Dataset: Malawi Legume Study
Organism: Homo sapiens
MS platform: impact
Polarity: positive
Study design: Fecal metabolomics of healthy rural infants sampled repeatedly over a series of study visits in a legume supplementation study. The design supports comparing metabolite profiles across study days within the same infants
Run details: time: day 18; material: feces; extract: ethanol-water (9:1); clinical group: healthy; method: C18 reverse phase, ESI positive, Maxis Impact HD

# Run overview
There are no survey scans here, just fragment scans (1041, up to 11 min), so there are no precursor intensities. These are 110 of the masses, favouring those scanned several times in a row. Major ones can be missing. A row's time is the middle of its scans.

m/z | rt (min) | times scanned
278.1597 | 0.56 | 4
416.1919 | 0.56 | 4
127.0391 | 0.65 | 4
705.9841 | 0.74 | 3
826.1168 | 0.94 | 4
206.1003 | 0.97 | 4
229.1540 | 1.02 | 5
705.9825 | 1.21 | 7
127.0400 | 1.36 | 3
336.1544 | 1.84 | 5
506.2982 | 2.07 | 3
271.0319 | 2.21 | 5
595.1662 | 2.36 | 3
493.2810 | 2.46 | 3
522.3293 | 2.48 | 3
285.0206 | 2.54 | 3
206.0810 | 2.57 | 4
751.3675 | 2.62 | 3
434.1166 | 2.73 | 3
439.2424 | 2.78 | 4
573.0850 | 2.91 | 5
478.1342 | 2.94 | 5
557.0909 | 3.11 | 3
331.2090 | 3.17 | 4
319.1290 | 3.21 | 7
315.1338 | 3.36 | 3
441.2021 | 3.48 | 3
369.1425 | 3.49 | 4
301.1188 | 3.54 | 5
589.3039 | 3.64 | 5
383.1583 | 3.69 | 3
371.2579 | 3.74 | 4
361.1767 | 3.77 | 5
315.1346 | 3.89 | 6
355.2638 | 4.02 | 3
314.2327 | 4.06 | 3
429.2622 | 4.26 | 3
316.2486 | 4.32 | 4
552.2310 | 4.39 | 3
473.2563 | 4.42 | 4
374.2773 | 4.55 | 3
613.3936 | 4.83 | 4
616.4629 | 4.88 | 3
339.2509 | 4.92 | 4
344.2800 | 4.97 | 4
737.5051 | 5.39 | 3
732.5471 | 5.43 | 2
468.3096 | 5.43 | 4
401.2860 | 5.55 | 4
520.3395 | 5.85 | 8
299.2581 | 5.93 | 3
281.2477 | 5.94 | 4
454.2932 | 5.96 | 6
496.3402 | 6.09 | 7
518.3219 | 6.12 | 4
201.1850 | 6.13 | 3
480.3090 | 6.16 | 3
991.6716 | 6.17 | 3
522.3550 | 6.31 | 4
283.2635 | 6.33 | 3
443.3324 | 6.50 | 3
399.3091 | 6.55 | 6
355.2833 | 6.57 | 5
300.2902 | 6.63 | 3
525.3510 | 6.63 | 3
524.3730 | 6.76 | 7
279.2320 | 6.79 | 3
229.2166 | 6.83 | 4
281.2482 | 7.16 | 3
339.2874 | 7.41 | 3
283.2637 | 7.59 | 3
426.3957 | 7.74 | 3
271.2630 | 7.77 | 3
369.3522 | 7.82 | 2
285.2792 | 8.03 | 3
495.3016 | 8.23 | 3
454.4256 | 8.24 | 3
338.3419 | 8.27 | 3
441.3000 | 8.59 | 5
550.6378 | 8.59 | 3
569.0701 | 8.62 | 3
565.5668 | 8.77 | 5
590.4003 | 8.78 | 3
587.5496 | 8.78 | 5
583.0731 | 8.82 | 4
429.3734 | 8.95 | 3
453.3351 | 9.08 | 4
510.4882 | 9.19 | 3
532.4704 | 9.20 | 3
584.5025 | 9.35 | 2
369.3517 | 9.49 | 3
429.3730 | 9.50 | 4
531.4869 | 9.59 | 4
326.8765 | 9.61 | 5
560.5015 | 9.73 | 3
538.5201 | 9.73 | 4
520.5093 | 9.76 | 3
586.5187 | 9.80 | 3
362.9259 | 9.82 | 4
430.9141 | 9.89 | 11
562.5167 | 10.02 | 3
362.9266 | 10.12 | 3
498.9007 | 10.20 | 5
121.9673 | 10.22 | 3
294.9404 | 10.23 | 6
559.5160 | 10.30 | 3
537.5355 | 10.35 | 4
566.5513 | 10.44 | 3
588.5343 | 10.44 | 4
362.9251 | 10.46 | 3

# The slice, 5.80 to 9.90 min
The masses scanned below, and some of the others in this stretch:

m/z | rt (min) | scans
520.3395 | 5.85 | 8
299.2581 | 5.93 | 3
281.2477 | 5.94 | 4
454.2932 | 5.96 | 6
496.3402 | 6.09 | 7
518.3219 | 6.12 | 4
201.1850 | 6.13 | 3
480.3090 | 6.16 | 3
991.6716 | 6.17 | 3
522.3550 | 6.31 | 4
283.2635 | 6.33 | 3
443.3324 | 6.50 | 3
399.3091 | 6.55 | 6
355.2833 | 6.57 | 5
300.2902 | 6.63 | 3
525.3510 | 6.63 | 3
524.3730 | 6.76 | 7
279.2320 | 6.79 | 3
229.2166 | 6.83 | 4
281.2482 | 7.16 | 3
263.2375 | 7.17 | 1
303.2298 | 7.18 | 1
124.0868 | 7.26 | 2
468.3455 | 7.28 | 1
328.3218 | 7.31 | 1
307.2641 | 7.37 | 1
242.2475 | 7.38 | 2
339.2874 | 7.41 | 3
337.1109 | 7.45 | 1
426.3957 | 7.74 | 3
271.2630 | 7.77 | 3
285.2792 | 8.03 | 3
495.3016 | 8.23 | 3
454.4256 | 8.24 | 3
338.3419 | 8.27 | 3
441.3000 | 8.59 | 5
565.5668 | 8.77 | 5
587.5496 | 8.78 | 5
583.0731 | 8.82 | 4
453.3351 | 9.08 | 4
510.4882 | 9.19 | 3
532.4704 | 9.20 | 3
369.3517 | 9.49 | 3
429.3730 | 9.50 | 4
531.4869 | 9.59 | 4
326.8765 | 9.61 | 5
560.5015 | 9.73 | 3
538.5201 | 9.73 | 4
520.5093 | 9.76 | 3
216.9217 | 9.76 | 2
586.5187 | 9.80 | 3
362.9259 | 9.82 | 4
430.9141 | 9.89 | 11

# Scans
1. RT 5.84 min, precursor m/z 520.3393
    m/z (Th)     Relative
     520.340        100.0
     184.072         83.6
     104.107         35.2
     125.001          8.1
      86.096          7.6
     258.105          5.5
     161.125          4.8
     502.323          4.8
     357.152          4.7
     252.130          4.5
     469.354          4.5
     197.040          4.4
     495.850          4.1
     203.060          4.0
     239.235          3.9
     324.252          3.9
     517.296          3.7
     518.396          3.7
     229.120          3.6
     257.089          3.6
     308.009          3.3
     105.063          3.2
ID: [M+H]+ of LPC 18:2, C26H50NO7P (rule-based lipid annotation).
Fragment ions: m/z 520.340 C26H51NO7P+ (precursor) | m/z 324.252 C19H34NO3+ | m/z 229.120 C8H22O5P+ | m/z 184.072 C5H15NO4P+ | m/z 104.107 C5H14NO+ | m/z 86.096 C5H12N+

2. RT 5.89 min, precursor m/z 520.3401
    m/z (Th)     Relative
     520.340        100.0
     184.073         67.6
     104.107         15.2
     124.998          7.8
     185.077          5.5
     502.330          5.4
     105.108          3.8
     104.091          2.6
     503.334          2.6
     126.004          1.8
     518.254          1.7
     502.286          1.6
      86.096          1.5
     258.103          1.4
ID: Level 3: LPC 18:2 | C26H50NO7P | [M+H]+.
Fragment ions: m/z 520.340 C26H51NO7P+ (precursor) | m/z 502.330 C26H49NO6P+ (loss of H2O) | m/z 184.073 C5H15NO4P+ | m/z 104.107 C5H14NO+

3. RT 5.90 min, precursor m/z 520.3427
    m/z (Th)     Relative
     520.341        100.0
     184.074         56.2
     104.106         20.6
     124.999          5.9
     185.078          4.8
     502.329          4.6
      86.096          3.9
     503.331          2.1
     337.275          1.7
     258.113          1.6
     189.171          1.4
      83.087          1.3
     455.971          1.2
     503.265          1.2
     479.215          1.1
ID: Level 3: LPC 18:2 | C26H50NO7P | [M+H]+.
Fragment ions: m/z 520.341 C26H51NO7P+ (precursor) | m/z 502.329 C26H49NO6P+ (loss of H2O) | m/z 124.999 C2H6O4P+ | m/z 104.106 C5H14NO+ | m/z 86.096 C5H12N+

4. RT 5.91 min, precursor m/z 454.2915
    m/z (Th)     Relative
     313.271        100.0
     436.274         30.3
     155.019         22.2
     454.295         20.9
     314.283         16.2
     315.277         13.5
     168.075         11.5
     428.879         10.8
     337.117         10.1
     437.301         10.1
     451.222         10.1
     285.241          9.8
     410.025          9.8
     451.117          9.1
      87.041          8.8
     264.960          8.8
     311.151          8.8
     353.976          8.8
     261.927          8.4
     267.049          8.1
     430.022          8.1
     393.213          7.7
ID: [M+H]+ of LPE 16:0, C21H44NO7P (rule-based lipid annotation).
Fragment ions: m/z 454.295 C21H45NO7P+ (precursor) | m/z 285.241 C17H33O3+

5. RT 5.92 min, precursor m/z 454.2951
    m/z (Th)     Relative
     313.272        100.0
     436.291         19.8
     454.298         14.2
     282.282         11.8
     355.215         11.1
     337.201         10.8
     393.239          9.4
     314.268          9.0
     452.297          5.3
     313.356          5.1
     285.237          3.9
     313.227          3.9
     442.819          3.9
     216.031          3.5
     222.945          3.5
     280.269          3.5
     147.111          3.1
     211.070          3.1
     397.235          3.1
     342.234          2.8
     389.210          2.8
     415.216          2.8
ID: Fragments are those of a lysophosphatidylethanolamine. Mass fits LPE 16:0, C21H44NO7P, as [M+H]+.
Fragment ions: m/z 393.239 C19H38O6P+ (loss of C2H7NO) | m/z 314.268 C18H36NO3+ | m/z 313.272 C19H37O3+

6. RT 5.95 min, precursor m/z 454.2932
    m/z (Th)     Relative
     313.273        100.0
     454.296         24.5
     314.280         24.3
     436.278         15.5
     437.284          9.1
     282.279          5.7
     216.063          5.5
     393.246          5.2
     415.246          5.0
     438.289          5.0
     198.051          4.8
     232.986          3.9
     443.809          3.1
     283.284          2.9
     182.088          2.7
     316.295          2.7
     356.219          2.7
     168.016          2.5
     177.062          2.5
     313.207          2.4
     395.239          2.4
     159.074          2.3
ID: Lipid: LPE 16:0 (C21H44NO7P, [M+H]+).
Fragment ions: m/z 454.296 C21H45NO7P+ (precursor) | m/z 313.273 C19H37O3+ | m/z 282.279 C18H36NO+ | m/z 216.063 C5H15NO6P+ | m/z 198.051 C5H13NO5P+

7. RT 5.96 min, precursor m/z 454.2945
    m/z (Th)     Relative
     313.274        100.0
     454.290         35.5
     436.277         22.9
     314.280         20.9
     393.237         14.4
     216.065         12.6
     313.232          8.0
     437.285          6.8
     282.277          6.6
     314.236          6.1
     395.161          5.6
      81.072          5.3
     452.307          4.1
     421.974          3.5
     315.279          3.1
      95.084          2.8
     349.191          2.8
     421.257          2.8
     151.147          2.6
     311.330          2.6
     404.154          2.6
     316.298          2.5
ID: Level 3: LPE 16:0 | C21H44NO7P | [M+H]+.
Fragment ions: m/z 454.290 C21H45NO7P+ (precursor) | m/z 313.274 C19H37O3+ | m/z 282.277 C18H36NO+

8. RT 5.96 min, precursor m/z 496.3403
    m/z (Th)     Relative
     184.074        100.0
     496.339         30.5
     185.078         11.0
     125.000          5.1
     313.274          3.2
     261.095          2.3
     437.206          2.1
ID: Ion formula C24H51NO7P+; adduct and structure open.
Fragment ions: m/z 496.339 C24H51NO7P+ (precursor) | m/z 184.074 C5H15NO4P+ | m/z 125.000 C2H6O4P+

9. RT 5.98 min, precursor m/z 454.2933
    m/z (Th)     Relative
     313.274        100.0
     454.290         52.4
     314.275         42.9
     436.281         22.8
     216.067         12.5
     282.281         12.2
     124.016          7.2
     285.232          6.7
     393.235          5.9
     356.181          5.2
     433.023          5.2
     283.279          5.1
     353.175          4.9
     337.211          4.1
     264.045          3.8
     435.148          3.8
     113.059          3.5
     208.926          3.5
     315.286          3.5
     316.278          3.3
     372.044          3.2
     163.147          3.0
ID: LPE 16:0, C21H44NO7P, [M+H]+; lysophosphatidylethanolamine by its class-specific fragments.
Fragment ions: m/z 454.290 C21H45NO7P+ (precursor) | m/z 436.281 C21H43NO6P+ (loss of H2O) | m/z 356.181 C14H31NO7P+ (loss of C7H14) | m/z 313.274 C19H37O3+ | m/z 124.016 C2H7NO3P+

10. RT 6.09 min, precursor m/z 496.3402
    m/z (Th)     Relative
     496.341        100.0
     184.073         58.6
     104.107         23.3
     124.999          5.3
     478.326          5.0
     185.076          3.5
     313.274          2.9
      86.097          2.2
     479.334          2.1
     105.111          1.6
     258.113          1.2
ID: Fragments are those of a lysophosphatidylcholine. Mass fits LPC 16:0, C24H50NO7P, as [M+H]+.
Fragment ions: m/z 496.341 C24H51NO7P+ (precursor) | m/z 478.326 C24H49NO6P+ (loss of H2O) | m/z 313.274 C19H37O3+ | m/z 184.073 C5H15NO4P+ | m/z 124.999 C2H6O4P+ | m/z 104.107 C5H14NO+

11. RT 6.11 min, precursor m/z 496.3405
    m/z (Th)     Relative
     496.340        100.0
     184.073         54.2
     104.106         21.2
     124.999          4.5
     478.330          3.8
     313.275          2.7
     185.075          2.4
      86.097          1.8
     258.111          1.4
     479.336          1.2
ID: Level 3: LPC 16:0 | C24H50NO7P | [M+H]+.
Fragment ions: m/z 496.340 C24H51NO7P+ (precursor) | m/z 478.330 C24H49NO6P+ (loss of H2O) | m/z 184.073 C5H15NO4P+ | m/z 124.999 C2H6O4P+ | m/z 104.106 C5H14NO+

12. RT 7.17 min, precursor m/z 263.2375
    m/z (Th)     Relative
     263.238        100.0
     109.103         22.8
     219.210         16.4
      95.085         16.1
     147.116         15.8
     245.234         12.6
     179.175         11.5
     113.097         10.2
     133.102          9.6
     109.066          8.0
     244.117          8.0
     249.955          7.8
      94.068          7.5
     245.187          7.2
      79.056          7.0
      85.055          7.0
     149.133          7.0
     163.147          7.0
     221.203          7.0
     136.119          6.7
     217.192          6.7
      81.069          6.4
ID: Ion formula C18H31O+; adduct and structure open.

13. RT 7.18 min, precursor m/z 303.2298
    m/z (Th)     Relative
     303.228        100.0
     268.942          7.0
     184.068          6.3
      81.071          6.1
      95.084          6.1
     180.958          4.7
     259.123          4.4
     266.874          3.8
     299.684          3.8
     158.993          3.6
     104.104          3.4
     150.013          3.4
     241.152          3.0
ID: Ion formula probably C18H32NaO2+. A better scan would help confirm this.

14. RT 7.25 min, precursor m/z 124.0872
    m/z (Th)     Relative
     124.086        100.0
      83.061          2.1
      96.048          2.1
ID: Ion formula C6H10N3+; adduct and structure open. A better scan would help confirm this.

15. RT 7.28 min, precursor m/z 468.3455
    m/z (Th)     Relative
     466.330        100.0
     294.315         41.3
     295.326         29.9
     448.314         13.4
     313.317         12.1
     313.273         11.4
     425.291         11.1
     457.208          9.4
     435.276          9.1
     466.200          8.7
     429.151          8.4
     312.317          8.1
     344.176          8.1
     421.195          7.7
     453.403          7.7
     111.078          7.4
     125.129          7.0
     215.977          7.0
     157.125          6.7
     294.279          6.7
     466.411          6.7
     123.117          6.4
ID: Ion formula probably C23H51NO6P+. A better scan would help confirm this.

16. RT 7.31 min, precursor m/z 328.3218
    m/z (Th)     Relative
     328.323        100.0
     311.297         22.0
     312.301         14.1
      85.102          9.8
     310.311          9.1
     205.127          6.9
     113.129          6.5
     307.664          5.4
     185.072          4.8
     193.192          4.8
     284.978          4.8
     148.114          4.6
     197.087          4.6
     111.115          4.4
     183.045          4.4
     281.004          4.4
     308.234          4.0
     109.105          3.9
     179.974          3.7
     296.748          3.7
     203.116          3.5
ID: Mass differences fit H2O to 310.311. Small ions: 85.102 C6H13+. Formula: undetermined. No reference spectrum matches.

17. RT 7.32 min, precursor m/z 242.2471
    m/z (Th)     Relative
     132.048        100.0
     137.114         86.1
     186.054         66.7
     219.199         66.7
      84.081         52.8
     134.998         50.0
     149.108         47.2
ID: Ion formula probably C15H32NO+. A better scan would help confirm this.

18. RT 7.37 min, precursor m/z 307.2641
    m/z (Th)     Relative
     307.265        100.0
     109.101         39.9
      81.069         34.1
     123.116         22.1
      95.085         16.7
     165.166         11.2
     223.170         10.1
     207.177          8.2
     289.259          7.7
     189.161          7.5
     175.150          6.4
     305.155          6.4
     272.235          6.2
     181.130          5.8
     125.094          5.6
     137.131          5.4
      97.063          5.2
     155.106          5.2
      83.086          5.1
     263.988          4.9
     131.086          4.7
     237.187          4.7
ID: Small ions: 123.116 C9H15+, 109.101 C8H13+, 95.085 C7H11+, 81.069 C6H9+. Tentative formulas, best first: C20H35O2+, score 0.47. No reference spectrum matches.

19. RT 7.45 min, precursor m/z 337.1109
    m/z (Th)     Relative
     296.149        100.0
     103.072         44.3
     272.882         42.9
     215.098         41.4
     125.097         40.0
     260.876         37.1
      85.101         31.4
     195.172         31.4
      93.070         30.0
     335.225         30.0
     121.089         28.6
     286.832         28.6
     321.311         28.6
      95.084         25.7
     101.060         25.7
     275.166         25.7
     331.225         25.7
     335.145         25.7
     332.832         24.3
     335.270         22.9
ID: Small ions: 101.060 C5H9O2+, 93.070 C7H9+, 85.101 C6H13+. Formula: undetermined. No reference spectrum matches.

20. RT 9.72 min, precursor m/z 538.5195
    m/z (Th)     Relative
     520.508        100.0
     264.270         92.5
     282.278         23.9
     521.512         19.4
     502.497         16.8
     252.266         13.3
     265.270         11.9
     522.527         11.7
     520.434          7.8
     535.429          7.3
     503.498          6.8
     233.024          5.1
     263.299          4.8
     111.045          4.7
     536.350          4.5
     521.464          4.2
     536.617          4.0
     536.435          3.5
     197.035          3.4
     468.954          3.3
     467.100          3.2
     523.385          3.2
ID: Fragments are those of a ceramide. Mass fits Cer 18:1;O2/16:0, C34H67NO3, as [M+H]+.
Fragment ions: m/z 520.508 C34H66NO2+ (loss of H2O) | m/z 502.497 C34H64NO+ (loss of 2 H2O) | m/z 282.278 C18H36NO+ | m/z 111.045 C6H7O2+

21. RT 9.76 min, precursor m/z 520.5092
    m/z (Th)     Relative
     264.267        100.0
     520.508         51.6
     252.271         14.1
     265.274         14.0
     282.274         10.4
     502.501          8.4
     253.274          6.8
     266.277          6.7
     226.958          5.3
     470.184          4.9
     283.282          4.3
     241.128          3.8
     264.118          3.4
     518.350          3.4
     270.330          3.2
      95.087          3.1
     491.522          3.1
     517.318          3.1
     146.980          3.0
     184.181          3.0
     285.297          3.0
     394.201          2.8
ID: Comes out with scan 20, and the two masses fit one molecule, C34H67NO3, as [M+H]+ there and [M+H-H2O]+ here. That would make the ion C34H66NO2+.
Fragment ions: m/z 520.508 C34H66NO2+ (precursor) | m/z 264.267 C18H34N+

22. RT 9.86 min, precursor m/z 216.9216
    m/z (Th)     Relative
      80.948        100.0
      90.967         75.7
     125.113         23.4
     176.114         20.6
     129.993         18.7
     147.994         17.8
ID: Ion formula probably C5H4Cl3O3+. A better scan would help confirm this.

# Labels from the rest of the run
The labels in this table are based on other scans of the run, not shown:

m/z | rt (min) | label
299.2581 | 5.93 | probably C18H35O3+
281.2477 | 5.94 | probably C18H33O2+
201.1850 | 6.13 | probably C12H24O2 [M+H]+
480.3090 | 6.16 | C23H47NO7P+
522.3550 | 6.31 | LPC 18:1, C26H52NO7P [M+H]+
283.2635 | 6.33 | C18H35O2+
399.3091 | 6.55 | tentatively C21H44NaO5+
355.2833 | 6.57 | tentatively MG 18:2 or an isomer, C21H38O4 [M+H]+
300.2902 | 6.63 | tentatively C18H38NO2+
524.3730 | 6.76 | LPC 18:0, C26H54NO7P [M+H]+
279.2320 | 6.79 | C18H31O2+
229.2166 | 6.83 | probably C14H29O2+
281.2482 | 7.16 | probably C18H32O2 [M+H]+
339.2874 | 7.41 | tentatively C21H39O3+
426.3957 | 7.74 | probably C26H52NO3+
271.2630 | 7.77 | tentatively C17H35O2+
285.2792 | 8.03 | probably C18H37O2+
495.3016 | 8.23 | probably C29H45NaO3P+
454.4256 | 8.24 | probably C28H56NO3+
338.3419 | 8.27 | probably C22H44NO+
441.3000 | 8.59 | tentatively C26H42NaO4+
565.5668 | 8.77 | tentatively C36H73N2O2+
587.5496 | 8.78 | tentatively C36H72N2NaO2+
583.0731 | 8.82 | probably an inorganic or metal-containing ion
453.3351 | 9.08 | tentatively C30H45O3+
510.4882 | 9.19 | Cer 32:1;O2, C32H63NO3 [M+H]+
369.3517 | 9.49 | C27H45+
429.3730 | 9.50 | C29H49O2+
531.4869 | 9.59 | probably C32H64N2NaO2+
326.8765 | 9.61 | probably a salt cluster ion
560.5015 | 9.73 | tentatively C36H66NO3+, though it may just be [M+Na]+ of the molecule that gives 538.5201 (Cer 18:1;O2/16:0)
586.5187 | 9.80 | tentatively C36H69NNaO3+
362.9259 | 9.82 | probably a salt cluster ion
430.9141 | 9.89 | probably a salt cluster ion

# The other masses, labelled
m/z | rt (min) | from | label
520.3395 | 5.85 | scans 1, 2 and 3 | LPC 18:2, C26H50NO7P [M+H]+
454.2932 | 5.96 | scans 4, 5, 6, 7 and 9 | LPE 16:0, C21H44NO7P [M+H]+
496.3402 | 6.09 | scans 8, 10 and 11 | LPC 16:0, C24H50NO7P [M+H]+
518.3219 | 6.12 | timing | probably [M+Na]+ of the molecule that gives 496.3402 (LPC 16:0)
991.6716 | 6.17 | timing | probably [2M+H]+ of the molecule that gives 496.3402 (LPC 16:0)
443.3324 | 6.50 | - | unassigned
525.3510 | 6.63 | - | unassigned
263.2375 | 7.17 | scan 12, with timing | probably [M+H-H2O]+ of the molecule that gives 281.2482 (C18H32O2)
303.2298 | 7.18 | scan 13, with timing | probably [M+Na]+ of the molecule that gives 281.2482 (C18H32O2)
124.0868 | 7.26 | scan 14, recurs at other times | probably C6H10N3+ (perhaps background, or a peak's tail)
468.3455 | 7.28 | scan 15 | tentatively C23H51NO6P+
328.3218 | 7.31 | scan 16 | unassigned
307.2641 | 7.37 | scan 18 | unassigned
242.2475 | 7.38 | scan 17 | tentatively C15H32NO+
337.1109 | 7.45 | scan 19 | unassigned
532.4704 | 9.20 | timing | probably [M+Na]+ of the molecule that gives 510.4882 (Cer 32:1;O2)
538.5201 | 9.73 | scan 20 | Cer 18:1;O2/16:0, C34H67NO3 [M+H]+
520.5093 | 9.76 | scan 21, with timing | probably [M+H-H2O]+ of the molecule that gives 538.5201 (Cer 18:1;O2/16:0)
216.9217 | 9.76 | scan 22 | tentatively C5H4Cl3O3+

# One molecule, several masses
- At 6.09 min, 3 masses probably come from one molecule, LPC 16:0 (C24H50NO7P): 496.3402 [M+H]+, 518.3219 [M+Na]+ and 991.6716 [2M+H]+.
- At 7.16 min, 3 masses probably come from one molecule, C18H32O2: 281.2482 [M+H]+, 303.2298 [M+Na]+ and 263.2375 [M+H-H2O]+.
- At 9.19 min, 2 masses probably come from one molecule, Cer 32:1;O2 (C32H63NO3): 510.4882 [M+H]+ and 532.4704 [M+Na]+.
- At 9.73 min, 2 masses probably come from one molecule, Cer 18:1;O2/16:0 (C34H67NO3): 538.5201 [M+H]+ and 520.5093 [M+H-H2O]+.